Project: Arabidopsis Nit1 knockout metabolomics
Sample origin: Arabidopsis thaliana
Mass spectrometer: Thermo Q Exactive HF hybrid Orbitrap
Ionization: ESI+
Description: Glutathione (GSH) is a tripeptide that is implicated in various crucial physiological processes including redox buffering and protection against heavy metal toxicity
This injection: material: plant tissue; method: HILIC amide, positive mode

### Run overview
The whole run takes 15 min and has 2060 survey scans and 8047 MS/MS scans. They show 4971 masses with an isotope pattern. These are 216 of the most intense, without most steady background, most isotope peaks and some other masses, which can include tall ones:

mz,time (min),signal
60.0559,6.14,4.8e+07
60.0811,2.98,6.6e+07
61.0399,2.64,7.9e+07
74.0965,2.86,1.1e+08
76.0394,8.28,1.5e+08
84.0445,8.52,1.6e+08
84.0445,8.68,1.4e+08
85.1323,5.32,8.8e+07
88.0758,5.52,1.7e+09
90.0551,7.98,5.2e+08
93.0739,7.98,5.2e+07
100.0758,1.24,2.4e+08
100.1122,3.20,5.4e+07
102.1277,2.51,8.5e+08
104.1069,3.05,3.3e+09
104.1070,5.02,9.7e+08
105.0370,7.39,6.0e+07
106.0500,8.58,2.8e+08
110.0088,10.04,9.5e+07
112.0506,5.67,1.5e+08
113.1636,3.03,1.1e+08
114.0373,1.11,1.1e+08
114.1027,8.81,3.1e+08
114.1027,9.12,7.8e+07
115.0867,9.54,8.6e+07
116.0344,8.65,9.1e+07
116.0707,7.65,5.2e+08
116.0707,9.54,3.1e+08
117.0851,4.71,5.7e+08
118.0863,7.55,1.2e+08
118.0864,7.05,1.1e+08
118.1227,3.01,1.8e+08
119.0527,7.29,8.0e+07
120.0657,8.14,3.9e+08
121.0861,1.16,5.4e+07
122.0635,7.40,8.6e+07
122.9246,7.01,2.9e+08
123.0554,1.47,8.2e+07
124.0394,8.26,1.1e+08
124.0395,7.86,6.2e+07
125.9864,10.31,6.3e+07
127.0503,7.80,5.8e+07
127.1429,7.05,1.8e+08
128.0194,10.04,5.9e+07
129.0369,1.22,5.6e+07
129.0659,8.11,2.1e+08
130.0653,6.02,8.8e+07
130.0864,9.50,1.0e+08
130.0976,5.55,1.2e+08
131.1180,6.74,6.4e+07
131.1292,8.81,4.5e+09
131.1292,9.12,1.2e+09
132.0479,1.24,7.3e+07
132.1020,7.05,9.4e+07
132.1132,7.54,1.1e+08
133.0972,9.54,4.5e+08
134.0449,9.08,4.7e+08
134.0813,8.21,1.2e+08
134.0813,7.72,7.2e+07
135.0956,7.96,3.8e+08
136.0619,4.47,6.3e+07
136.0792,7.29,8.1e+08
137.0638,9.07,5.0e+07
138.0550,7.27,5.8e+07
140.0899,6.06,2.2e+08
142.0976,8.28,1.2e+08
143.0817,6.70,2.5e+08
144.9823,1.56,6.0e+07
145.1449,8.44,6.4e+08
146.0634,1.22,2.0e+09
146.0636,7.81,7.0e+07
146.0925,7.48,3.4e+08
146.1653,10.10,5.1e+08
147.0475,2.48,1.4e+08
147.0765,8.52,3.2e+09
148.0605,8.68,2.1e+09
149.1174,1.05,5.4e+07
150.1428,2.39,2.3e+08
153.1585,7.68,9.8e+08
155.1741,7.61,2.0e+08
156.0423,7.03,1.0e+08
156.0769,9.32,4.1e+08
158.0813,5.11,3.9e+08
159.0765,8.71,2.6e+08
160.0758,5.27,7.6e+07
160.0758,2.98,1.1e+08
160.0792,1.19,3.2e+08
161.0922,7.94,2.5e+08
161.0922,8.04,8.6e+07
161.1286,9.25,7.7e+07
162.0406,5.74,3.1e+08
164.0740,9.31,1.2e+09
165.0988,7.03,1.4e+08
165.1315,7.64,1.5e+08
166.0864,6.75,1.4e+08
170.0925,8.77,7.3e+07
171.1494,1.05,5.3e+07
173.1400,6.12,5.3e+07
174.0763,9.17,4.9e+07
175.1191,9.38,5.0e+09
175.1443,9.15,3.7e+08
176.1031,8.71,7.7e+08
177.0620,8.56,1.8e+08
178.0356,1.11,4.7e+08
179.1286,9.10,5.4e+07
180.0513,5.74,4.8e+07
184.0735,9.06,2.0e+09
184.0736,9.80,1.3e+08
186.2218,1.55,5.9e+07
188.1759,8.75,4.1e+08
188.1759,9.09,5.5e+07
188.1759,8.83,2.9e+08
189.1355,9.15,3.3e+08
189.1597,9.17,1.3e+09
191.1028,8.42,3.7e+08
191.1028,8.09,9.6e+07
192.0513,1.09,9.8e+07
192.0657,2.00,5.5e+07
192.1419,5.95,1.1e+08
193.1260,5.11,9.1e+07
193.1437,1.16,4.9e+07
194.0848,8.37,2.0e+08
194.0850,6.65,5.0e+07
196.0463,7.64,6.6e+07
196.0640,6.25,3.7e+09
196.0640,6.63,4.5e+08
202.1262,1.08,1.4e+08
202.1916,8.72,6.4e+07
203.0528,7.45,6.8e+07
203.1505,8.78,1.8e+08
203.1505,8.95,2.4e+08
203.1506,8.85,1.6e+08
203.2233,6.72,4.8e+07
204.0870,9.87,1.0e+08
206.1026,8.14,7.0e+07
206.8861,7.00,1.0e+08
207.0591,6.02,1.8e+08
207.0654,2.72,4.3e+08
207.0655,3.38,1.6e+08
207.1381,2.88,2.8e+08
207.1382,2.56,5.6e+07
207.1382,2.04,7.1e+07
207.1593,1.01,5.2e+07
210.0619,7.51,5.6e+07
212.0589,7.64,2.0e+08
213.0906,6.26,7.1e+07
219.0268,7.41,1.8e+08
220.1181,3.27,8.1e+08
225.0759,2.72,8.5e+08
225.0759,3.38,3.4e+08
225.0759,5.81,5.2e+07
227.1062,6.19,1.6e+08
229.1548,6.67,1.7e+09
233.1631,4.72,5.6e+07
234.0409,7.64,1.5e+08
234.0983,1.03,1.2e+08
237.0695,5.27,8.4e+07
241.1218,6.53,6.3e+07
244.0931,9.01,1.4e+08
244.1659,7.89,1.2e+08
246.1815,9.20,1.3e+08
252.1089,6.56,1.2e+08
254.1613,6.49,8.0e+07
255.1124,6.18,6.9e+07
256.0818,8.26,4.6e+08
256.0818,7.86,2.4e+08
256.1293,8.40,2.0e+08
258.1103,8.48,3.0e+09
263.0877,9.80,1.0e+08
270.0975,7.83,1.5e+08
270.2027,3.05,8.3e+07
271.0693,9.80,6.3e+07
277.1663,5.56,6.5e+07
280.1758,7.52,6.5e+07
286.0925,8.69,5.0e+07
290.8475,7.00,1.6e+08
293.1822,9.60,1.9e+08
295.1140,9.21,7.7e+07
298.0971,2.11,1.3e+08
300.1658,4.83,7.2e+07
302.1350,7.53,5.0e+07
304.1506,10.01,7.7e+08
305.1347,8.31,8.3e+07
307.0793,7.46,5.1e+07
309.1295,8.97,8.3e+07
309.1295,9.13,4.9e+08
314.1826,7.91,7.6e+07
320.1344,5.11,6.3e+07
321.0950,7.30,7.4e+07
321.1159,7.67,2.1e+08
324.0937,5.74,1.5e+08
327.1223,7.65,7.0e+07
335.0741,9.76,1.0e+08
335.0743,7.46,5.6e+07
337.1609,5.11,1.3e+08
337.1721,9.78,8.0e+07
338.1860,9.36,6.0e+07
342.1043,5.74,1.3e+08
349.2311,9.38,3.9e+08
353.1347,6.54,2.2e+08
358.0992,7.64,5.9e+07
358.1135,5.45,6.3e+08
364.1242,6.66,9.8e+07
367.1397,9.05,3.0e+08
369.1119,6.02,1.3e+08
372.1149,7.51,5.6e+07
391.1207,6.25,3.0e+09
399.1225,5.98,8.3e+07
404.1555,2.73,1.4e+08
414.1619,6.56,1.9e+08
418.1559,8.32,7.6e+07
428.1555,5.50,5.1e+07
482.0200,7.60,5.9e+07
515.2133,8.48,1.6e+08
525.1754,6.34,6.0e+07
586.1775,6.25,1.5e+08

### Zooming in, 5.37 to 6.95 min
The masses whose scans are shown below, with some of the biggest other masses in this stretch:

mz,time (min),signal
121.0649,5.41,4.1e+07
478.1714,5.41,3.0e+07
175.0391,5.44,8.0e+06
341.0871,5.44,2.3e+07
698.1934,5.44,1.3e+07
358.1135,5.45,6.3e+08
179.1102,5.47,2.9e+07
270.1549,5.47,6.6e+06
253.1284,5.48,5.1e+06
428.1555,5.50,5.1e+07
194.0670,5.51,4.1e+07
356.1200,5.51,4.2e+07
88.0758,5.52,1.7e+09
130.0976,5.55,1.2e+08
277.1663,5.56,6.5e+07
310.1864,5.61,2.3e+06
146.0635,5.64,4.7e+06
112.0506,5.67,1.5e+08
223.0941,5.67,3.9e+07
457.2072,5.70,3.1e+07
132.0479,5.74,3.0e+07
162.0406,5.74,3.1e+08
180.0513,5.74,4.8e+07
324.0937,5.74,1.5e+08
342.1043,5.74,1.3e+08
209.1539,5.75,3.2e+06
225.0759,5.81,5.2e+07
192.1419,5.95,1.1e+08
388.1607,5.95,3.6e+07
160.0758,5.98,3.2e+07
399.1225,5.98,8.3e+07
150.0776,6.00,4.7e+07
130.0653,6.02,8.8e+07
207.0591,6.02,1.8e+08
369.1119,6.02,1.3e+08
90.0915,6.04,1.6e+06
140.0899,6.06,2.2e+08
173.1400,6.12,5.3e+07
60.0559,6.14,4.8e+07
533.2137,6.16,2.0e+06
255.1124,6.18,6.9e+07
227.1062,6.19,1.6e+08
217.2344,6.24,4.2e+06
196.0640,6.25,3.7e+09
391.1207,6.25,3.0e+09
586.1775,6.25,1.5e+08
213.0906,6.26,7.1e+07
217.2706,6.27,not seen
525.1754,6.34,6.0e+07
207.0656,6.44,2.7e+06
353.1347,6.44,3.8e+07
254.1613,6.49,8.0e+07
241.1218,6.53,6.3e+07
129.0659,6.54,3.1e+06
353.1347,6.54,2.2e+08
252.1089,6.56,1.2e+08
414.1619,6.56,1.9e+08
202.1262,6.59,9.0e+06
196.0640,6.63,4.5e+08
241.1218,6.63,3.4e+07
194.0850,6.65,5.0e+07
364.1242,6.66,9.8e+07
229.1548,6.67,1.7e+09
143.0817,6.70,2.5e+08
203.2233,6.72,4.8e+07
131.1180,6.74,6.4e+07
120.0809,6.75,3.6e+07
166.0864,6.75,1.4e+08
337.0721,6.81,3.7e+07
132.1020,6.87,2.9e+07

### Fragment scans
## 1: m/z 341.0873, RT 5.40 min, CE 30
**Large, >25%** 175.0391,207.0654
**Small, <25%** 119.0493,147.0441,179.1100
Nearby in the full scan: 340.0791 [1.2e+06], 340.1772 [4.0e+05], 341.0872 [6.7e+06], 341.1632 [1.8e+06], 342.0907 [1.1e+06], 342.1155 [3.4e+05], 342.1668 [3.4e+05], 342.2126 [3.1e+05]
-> Formula C15H16O9, ion [M+H]+. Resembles Sinapoyl malate (OC(=O)C(CC(=O)O)OC(=O)C=Cc1cc(OC)c(O)c(OC)c1) but not peak for peak; possibly an isomer.
Peak assignments:
  m/z 119.0493 C8H7O+
  m/z 147.0441 C9H7O2+
  m/z 175.0391 C10H7O3+
  m/z 207.0654 C11H11O4+

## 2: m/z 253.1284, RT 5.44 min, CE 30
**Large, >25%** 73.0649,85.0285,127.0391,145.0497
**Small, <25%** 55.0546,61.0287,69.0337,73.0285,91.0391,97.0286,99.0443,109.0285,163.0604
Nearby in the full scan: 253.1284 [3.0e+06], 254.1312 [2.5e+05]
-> Ion C10H21O7+, likely [M+H]+ of C10H20O7; structure open. Confidence 0.99.
Peak assignments:
  m/z 55.0546 C4H7+
  m/z 61.0287 C2H5O2+
  m/z 69.0337 C4H5O+
  m/z 73.0649 C4H9O+
  m/z 85.0285 C4H5O2+
  m/z 91.0391 C3H7O3+
  m/z 97.0286 C5H5O2+
  m/z 109.0285 C6H5O2+
  m/z 127.0391 C6H7O3+
  m/z 163.0604 C6H11O5+

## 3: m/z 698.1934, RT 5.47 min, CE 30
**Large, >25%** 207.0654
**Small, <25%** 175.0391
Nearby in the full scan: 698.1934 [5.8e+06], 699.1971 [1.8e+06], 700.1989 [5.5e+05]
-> Elutes with scan 1, and the two masses fit one molecule, C15H16O9, as [M+H]+ there and [2M+NH4]+ here. That would make the ion C30H36NO18+.
Peak assignments:
  m/z 175.0391 C10H7O3+
  m/z 207.0654 C11H11O4+

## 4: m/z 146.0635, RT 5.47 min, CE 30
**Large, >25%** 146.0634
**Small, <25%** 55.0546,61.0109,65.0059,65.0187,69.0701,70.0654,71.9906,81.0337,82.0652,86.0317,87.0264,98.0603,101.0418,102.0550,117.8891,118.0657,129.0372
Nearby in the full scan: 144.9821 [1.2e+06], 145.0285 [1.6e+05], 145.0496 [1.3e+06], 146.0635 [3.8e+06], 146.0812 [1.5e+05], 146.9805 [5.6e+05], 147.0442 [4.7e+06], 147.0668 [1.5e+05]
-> The ion is C6H12NOS+. Confidence 1.00. Class: Sulfoxides.
Peak assignments:
  m/z 55.0546 C4H7+
  m/z 61.0109 C2H5S+
  m/z 65.0059 CH5OS+
  m/z 69.0701 C5H9+
  m/z 70.0654 C4H8N+
  m/z 71.9906 C2H2NS+
  m/z 81.0337 C5H5O+
  m/z 82.0652 C5H8N+
  m/z 87.0264 C4H7S+
  m/z 98.0603 C5H8NO+
  m/z 101.0418 C5H9S+
  m/z 129.0372 C6H9OS+
  m/z 146.0634 C6H12NOS+ precursor

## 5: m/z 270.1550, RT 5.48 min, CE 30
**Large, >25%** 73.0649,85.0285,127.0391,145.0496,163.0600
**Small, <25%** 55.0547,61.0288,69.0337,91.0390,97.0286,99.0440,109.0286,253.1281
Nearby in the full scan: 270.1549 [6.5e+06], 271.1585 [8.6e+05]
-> Appears at about the same time as scan 2, and the two masses fit one molecule, C10H20O7, as [M+H]+ there and [M+NH4]+ here. That would make the ion C10H24NO7+.
Chance of each structure for C10H20O7 [M+NH4]+:
  2,3-Butanediol glucoside, CC(O)C(C)OC1OC(CO)C(O)C(O)C1O, p=0.08
  2-(3-hydroxybutoxy)-6-(hydroxymethyl)oxane-3,4,5-triol, CC(O)CCOC1OC(CO)C(O)C(O)C1O, p=0.05
  none of these, p=0.87
Peak assignments:
  m/z 55.0547 C4H7+
  m/z 69.0337 C4H5O+
  m/z 73.0649 C4H9O+
  m/z 85.0285 C4H5O2+
  m/z 91.0390 C3H7O3+
  m/z 97.0286 C5H5O2+
  m/z 99.0440 C5H7O2+
  m/z 109.0286 C6H5O2+
  m/z 127.0391 C6H7O3+
  m/z 145.0496 C6H9O4+
  m/z 253.1281 C10H21O7+

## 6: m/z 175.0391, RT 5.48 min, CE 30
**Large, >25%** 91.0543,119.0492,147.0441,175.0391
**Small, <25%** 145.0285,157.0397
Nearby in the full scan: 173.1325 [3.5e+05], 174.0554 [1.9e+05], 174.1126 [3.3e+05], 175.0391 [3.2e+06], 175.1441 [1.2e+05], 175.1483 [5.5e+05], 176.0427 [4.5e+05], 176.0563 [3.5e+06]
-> Elutes with scan 1, whose fragments include this mass, so it may be a piece broken off in the ion source. Without that clue: The ion is C10H7O3+. May be an in-source fragment. Confidence 1.00.
Peak assignments:
  m/z 91.0543 C7H7+
  m/z 119.0492 C8H7O+
  m/z 145.0285 C9H5O2+
  m/z 147.0441 C9H7O2+
  m/z 175.0391 C10H7O3+ precursor

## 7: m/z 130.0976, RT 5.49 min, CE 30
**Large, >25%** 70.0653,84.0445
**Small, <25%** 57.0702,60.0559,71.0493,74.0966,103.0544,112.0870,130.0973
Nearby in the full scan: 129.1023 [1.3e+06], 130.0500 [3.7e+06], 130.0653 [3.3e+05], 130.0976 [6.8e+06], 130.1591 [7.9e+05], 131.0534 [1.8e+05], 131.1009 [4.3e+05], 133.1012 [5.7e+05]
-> The ion is C5H12N3O+. Confidence 1.00.
Chance of each structure:
  4-guanidinobutanal, N=C(N)NCCCC=O as [M+H]+, p=0.35
  1-(diaminomethylidene)pyrrolidin-1-ium-2-ol, NC(N)=[N+]1CCCC1O as [M+H]+, p=0.05
  none of these, p=0.60
Peak assignments:
  m/z 70.0653 C4H8N+
  m/z 71.0493 C4H7O+
  m/z 84.0445 C4H6NO+
  m/z 112.0870 C5H10N3+
  m/z 130.0973 C5H12N3O+ precursor

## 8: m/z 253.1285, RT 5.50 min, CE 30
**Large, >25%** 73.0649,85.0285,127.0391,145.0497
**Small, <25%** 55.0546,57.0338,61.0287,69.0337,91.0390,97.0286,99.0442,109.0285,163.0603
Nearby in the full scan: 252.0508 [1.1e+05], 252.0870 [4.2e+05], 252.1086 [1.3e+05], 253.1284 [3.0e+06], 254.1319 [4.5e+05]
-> Ion C10H21O7+, likely [M+H]+ of C10H20O7; structure open. Confidence 0.99.
Peak assignments:
  m/z 55.0546 C4H7+
  m/z 61.0287 C2H5O2+
  m/z 69.0337 C4H5O+
  m/z 73.0649 C4H9O+
  m/z 85.0285 C4H5O2+
  m/z 91.0390 C3H7O3+
  m/z 97.0286 C5H5O2+
  m/z 109.0285 C6H5O2+
  m/z 127.0391 C6H7O3+
  m/z 163.0603 C6H11O5+

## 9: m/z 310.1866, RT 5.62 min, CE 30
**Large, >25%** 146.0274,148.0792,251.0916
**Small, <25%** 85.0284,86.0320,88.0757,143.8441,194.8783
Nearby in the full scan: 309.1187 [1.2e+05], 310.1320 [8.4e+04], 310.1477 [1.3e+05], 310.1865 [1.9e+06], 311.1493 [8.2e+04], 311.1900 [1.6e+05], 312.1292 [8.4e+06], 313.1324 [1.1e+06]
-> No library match. No formula scored well. Fragments with one fitting formula: 88.0757 C4H10NO+, 85.0284 C4H5O2+.

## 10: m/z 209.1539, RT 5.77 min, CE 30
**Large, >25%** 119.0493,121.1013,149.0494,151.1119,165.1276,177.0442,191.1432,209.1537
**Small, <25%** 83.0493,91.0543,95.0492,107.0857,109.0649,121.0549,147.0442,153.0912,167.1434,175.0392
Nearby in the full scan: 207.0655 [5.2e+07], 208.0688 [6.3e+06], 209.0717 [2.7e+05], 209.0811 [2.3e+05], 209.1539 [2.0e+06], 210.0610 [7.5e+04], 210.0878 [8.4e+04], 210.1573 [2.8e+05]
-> Ion C13H21O2+, likely [M+H]+ of C13H20O2; structure open. Confidence 0.82.
Chance of each structure for C13H20O2 [M+H]+:
  3,5,5-trimethyl-4-(3-oxobutyl)cyclohex-2-en-1-one, CC(=O)CCC1C(C)=CC(=O)CC1(C)C, p=0.08
  CC(=O)C=CC12OC1(C)CCCC2(C)C, p=0.03
  none of these, p=0.89
Peak assignments:
  m/z 83.0493 C5H7O+
  m/z 91.0543 C7H7+
  m/z 95.0492 C6H7O+
  m/z 107.0857 C8H11+
  m/z 109.0649 C7H9O+
  m/z 121.1013 C9H13+
  m/z 151.1119 C10H15O+
  m/z 153.0912 C9H13O2+
  m/z 165.1276 C11H17O+
  m/z 167.1434 C11H19O+
  m/z 191.1432 C13H19O+
  m/z 209.1537 C13H21O2+ precursor

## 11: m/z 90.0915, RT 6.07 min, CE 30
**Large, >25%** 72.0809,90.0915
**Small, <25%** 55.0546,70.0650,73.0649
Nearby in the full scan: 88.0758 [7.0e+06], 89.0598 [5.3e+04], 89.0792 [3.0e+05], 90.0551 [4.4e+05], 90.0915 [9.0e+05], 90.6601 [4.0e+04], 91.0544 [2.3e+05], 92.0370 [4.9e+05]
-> Likely Dimethylethanolamine, CN(C)CCO (C4H11NO, [M+H]+). Confidence 0.76. Class: Organonitrogen compounds.
Chance of each structure for C4H11NO [M+H]+:
  Dimethylethanolamine, CN(C)CCO, p=0.76
  none of these, p=0.24
Peak assignments:
  m/z 55.0546 C4H7+
  m/z 72.0809 C4H10N+
  m/z 73.0649 C4H9O+
  m/z 90.0915 C4H12NO+ precursor

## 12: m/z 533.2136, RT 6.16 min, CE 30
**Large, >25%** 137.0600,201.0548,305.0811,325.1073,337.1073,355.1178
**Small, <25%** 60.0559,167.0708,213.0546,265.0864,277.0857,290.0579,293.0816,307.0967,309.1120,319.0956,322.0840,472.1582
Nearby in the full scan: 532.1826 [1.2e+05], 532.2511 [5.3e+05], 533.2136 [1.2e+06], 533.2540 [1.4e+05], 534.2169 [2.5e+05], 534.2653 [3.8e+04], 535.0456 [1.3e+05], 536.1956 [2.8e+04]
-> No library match. No formula scored well. Fragments with one fitting formula: 167.0708 C9H11O3+, 137.0600 C8H9O2+.

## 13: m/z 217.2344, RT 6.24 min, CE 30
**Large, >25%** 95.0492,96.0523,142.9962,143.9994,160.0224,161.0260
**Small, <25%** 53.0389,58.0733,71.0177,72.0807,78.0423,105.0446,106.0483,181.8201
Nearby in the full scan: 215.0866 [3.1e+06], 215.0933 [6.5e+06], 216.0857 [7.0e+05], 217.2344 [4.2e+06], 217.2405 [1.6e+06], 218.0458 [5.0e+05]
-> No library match. No formula scored well.

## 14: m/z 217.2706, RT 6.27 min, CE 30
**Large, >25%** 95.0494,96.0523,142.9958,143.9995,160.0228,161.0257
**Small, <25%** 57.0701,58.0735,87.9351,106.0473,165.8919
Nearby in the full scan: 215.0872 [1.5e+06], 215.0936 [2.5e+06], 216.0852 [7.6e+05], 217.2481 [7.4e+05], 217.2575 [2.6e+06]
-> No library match. No formula scored well.

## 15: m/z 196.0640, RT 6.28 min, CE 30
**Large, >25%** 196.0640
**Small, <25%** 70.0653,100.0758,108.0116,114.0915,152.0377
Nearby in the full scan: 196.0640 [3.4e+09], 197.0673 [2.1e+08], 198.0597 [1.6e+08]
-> Neutral formula C6H13NO4S ([M+H]+); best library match MES, SMILES O=S(=O)(O)CCN1CCOCC1.
Peak assignments:
  m/z 70.0653 C4H8N+
  m/z 100.0758 C5H10NO+ methylene-morpholinium
  m/z 108.0116 C2H6NO2S+
  m/z 114.0915 C6H12NO+ (piece *CCN1CCOCC1)
  m/z 152.0377 C4H10NO3S+
  m/z 196.0640 C6H14NO4S+ precursor

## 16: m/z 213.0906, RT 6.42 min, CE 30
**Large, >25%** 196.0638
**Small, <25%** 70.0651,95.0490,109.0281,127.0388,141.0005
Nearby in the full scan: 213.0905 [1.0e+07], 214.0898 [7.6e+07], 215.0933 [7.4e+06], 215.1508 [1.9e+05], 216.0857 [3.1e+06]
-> Appears at about the same time as scan 15, and the two masses fit one molecule, C6H13NO4S, as [M+H]+ there and [M+NH4]+ here. So this ion is probably C6H17N2O4S+.
Peak assignments:
  m/z 70.0651 C4H8N+
  m/z 109.0281 C6H5O2+
  m/z 196.0638 C6H14NO4S+

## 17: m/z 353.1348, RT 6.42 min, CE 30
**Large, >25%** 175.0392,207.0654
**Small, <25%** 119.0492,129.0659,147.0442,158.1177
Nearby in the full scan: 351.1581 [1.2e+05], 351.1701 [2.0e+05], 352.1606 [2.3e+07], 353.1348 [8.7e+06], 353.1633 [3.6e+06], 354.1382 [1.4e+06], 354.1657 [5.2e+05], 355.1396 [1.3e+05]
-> Ion C16H21N2O7+, likely [M+H]+ of C16H20N2O7; structure open. Confidence 1.00. Class: Carboxylic acids and derivatives.
Chance of each structure for C16H20N2O7 [M+H]+:
  COc1cc(C=CC(=O)NC(CCC(N)=O)C(=O)O)cc(OC)c1O (in silico), p=0.22
  none of these, p=0.78
Peak assignments:
  m/z 129.0659 C5H9N2O2+
  m/z 147.0442 C9H7O2+
  m/z 175.0392 C10H7O3+
  m/z 207.0654 C11H11O4+

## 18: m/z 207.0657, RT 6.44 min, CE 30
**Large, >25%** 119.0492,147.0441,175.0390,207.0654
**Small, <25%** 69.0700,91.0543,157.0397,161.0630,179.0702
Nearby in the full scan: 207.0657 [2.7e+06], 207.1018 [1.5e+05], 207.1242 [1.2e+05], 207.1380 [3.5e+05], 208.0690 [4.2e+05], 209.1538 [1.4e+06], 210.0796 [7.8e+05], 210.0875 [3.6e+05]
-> The ion is C11H11O4+. Confidence 1.00.
Peak assignments:
  m/z 91.0543 C7H7+
  m/z 119.0492 C8H7O+
  m/z 147.0441 C9H7O2+
  m/z 175.0390 C10H7O3+
  m/z 179.0702 C10H11O3+
  m/z 207.0654 C11H11O4+ precursor

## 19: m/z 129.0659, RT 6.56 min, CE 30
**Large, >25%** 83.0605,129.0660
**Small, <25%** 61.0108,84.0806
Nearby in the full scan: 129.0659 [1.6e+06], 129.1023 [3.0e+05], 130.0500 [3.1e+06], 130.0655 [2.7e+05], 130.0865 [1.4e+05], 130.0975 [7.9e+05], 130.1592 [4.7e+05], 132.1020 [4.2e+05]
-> Ion C5H9N2O2+, likely [M+H]+ of C5H8N2O2; structure open. Confidence 0.74. Class: Carboxylic acids and derivatives.
Peak assignments:
  m/z 83.0605 C4H7N2+
  m/z 129.0660 C5H9N2O2+ precursor

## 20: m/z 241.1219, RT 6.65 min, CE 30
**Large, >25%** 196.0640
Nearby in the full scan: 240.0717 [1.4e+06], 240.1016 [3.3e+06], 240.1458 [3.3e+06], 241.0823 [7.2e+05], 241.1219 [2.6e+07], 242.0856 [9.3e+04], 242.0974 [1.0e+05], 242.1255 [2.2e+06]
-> The ion is C8H21N2O4S+. A better scan would help confirm this. Confidence 0.92.
Peak assignments:
  m/z 196.0640 C6H14NO4S+

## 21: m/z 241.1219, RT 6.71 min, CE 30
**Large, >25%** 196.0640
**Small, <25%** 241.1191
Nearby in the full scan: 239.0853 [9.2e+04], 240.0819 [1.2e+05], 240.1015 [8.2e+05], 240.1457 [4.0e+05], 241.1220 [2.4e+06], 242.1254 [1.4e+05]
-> The ion is C8H21N2O4S+. A better scan would help confirm this. Confidence 0.92.
Peak assignments:
  m/z 196.0640 C6H14NO4S+
  m/z 241.1191 C8H21N2O4S+ precursor

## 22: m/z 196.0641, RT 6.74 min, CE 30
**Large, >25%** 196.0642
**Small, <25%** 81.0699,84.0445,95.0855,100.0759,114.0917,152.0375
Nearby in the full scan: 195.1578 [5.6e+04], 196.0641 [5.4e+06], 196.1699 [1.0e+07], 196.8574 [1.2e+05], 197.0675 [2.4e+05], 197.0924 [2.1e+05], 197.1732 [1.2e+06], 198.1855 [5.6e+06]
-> Likely MES, O=S(=O)(O)CCN1CCOCC1 or a close isomer (C6H13NO4S, [M+H]+). Confidence 0.84. The spectrum may be mixed.
Chance of each structure for C6H13NO4S [M+H]+:
  MES, O=S(=O)(O)CCN1CCOCC1, p=0.45
  none of these, p=0.55
Peak assignments:
  m/z 81.0699 C6H9+
  m/z 84.0445 C4H6NO+
  m/z 100.0759 C5H10NO+
  m/z 114.0917 C6H12NO+
  m/z 152.0375 C4H10NO3S+
  m/z 196.0642 C6H14NO4S+ precursor

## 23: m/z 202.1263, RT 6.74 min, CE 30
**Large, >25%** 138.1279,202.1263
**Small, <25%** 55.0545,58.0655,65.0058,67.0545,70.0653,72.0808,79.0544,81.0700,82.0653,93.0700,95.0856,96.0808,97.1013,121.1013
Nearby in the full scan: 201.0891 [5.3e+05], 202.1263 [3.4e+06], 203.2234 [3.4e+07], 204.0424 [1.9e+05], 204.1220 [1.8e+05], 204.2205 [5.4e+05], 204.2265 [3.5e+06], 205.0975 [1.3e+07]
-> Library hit: 9-methanesulfinylnonanenitrile; C10H19NOS; [M+H]+; CS(=O)CCCCCCCCC#N.
Peak assignments:
  m/z 79.0544 C6H7+
  m/z 81.0700 C6H9+
  m/z 82.0653 C5H8N+ (piece *CCCCC#N)
  m/z 93.0700 C7H9+
  m/z 95.0856 C7H11+
  m/z 96.0808 C6H10N+ (piece *CCCCCC#N)
  m/z 121.1013 C9H13+
  m/z 138.1279 C9H16N+ (piece *CCCCCCCCC#N)
  m/z 202.1263 C10H20NOS+ precursor

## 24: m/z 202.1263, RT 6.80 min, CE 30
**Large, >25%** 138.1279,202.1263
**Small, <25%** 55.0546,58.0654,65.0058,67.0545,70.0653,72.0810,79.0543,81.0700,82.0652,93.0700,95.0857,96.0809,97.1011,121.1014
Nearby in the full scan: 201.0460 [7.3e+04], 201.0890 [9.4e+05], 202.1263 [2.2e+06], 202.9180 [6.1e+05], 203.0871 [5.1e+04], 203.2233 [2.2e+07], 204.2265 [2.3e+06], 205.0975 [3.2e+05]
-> Level 2: 9-methanesulfinylnonanenitrile | C10H19NOS | [M+H]+ | C(CCCCCCC#N)CS(C)=O. Compound class: Sulfoxides.
Peak assignments:
  m/z 79.0543 C6H7+
  m/z 81.0700 C6H9+
  m/z 82.0652 C5H8N+ (piece *CCCCC#N)
  m/z 93.0700 C7H9+
  m/z 95.0857 C7H11+
  m/z 96.0809 C6H10N+ (piece *CCCCCC#N)
  m/z 121.1014 C9H13+
  m/z 138.1279 C9H16N+ (piece *CCCCCCCCC#N)
  m/z 202.1263 C10H20NOS+ precursor

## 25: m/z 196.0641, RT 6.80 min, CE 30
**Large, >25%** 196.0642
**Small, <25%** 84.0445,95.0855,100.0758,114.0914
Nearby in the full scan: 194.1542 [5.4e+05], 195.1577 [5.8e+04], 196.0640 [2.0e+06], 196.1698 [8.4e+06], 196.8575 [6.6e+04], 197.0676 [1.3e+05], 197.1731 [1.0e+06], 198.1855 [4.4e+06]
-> Likely MES, O=S(=O)(O)CCN1CCOCC1 or a close isomer (C6H13NO4S, [M+H]+). Confidence 0.84. Class: Oxazinanes. The spectrum may be mixed.
Chance of each structure for C6H13NO4S [M+H]+:
  MES, O=S(=O)(O)CCN1CCOCC1, p=0.47
  none of these, p=0.53
Peak assignments:
  m/z 84.0445 C4H6NO+
  m/z 100.0758 C5H10NO+
  m/z 114.0914 C6H12NO+
  m/z 196.0642 C6H14NO4S+ precursor

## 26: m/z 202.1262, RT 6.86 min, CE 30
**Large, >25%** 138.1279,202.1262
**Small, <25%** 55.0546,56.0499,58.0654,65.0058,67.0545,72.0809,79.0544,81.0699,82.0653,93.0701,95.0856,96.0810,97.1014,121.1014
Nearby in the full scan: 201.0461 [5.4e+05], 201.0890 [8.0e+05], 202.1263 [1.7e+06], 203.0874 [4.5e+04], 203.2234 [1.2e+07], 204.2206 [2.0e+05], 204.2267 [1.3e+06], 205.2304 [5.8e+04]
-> [M+H]+, C10H19NOS, C(#N)CCCCCCCCS(C)=O, 9-methanesulfinylnonanenitrile [level 2]. Compound class: Sulfoxides.
Peak assignments:
  m/z 79.0544 C6H7+
  m/z 81.0699 C6H9+
  m/z 82.0653 C5H8N+ (piece *CCCCC#N)
  m/z 93.0701 C7H9+
  m/z 95.0856 C7H11+
  m/z 96.0810 C6H10N+ (piece *CCCCCC#N)
  m/z 121.1014 C9H13+
  m/z 138.1279 C9H16N+ (piece *CCCCCCCCC#N)
  m/z 202.1262 C10H20NOS+ precursor

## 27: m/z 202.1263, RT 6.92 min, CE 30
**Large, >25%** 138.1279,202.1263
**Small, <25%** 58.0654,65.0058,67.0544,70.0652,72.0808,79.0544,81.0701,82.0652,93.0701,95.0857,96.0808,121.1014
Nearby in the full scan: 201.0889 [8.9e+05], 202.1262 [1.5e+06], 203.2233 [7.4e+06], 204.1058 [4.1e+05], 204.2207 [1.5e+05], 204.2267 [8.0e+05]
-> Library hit: 9-methanesulfinylnonanenitrile; C10H19NOS; [M+H]+; C(C#N)CCCCCCCS(C)=O. (Organosulfur compounds > Sulfoxides).
Peak assignments:
  m/z 79.0544 C6H7+
  m/z 81.0701 C6H9+
  m/z 82.0652 C5H8N+ (piece *CCCCC#N)
  m/z 93.0701 C7H9+
  m/z 95.0857 C7H11+
  m/z 96.0808 C6H10N+ (piece *CCCCCC#N)
  m/z 121.1014 C9H13+
  m/z 138.1279 C9H16N+ (piece *CCCCCCCCC#N)
  m/z 202.1263 C10H20NOS+ precursor

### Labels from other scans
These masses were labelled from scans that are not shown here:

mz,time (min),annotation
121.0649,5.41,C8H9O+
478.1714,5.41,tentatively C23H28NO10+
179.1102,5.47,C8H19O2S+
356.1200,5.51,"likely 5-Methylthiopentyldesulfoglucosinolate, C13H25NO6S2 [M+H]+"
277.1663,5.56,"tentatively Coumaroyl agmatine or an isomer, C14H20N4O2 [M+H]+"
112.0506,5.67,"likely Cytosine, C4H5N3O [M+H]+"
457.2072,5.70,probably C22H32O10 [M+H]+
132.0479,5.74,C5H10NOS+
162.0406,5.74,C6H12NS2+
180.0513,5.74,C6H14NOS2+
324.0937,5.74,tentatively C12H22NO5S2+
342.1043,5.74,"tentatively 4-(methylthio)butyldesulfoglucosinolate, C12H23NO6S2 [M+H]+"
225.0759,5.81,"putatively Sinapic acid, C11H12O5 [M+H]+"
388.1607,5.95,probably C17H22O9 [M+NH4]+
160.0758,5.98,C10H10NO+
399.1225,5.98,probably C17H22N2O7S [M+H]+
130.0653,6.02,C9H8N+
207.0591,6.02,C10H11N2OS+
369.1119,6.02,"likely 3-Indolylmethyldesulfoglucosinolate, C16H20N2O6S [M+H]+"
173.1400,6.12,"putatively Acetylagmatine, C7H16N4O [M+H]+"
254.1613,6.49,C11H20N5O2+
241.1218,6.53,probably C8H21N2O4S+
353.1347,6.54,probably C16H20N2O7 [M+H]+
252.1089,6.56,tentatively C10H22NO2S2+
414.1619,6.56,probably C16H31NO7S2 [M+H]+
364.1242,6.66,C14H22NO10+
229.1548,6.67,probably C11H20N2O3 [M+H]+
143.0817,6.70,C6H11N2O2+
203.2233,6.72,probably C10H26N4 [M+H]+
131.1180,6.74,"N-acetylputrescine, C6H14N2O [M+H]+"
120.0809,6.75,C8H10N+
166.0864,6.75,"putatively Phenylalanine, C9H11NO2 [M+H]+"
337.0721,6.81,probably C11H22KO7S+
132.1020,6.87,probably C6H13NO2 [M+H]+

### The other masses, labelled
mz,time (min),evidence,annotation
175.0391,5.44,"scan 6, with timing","C10H7O3+, probably an in-source fragment of the molecule that gives 341.0871 (tentatively Sinapoyl malate or an isomer)"
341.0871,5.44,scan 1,"tentatively Sinapoyl malate or an isomer, C15H16O9 [M+H]+"
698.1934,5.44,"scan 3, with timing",probably [2M+NH4]+ of the molecule that gives 341.0871 (tentatively Sinapoyl malate or an isomer)
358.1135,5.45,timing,probably [M+NH4]+ of the molecule that gives 341.0871 (tentatively Sinapoyl malate or an isomer)
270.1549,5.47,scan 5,probably C10H20O7 [M+NH4]+
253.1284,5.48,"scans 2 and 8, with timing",probably [M+H]+ of the molecule that gives 270.1549 (C10H20O7)
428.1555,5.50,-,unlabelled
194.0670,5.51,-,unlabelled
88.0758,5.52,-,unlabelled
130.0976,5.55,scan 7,C5H12N3O+
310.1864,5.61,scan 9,unlabelled
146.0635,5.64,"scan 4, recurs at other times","C6H12NOS+ (perhaps background, or a peak's tail)"
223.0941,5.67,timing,probably [2M+H]+ of the molecule that gives 112.0506 (likely Cytosine)
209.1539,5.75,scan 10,probably C13H20O2 [M+H]+
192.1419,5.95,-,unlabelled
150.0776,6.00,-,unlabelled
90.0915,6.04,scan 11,"likely Dimethylethanolamine, C4H11NO [M+H]+"
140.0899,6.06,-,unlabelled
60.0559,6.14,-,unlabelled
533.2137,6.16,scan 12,unlabelled
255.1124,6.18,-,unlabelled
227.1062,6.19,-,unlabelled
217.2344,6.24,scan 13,unlabelled
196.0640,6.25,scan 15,"putatively MES, C6H13NO4S [M+H]+, usually a lab contaminant"
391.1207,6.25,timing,"probably [2M+H]+ of the molecule that gives 196.0640 (putatively MES), usually a lab contaminant"
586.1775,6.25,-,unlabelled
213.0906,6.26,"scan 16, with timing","probably [M+NH4]+ of the molecule that gives 196.0640 (putatively MES), usually a lab contaminant"
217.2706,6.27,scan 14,unlabelled
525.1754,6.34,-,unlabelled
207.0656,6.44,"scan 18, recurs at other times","C11H11O4+ (perhaps background, or a peak's tail)"
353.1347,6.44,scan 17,probably C16H20N2O7 [M+H]+
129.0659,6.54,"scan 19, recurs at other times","probably C5H8N2O2 [M+H]+ (perhaps background, or a peak's tail)"
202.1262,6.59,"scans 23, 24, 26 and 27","putatively 9-methanesulfinylnonanenitrile, C10H19NOS [M+H]+"
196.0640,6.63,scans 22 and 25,"likely MES or an isomer, C6H13NO4S [M+H]+ (the spectrum may be mixed), usually a lab contaminant"
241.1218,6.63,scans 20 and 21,probably C8H21N2O4S+
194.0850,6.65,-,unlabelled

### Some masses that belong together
- At 5.44 min, 4 masses probably come from one molecule, tentatively Sinapoyl malate or an isomer (C15H16O9): 341.0871 [M+H]+, 358.1135 [M+NH4]+, 698.1934 [2M+NH4]+ and 175.0391 fragment.
- At 5.47 min, 2 masses probably come from one molecule, C10H20O7: 270.1549 [M+NH4]+ and 253.1284 [M+H]+.
- At 5.67 min, 2 masses probably come from one molecule, likely Cytosine (C4H5N3O): 112.0506 [M+H]+ and 223.0941 [2M+H]+.
- At 6.25 min, 3 masses probably come from one molecule, putatively MES (C6H13NO4S), usually a lab contaminant: 196.0640 [M+H]+, 213.0906 [M+NH4]+ and 391.1207 [2M+H]+.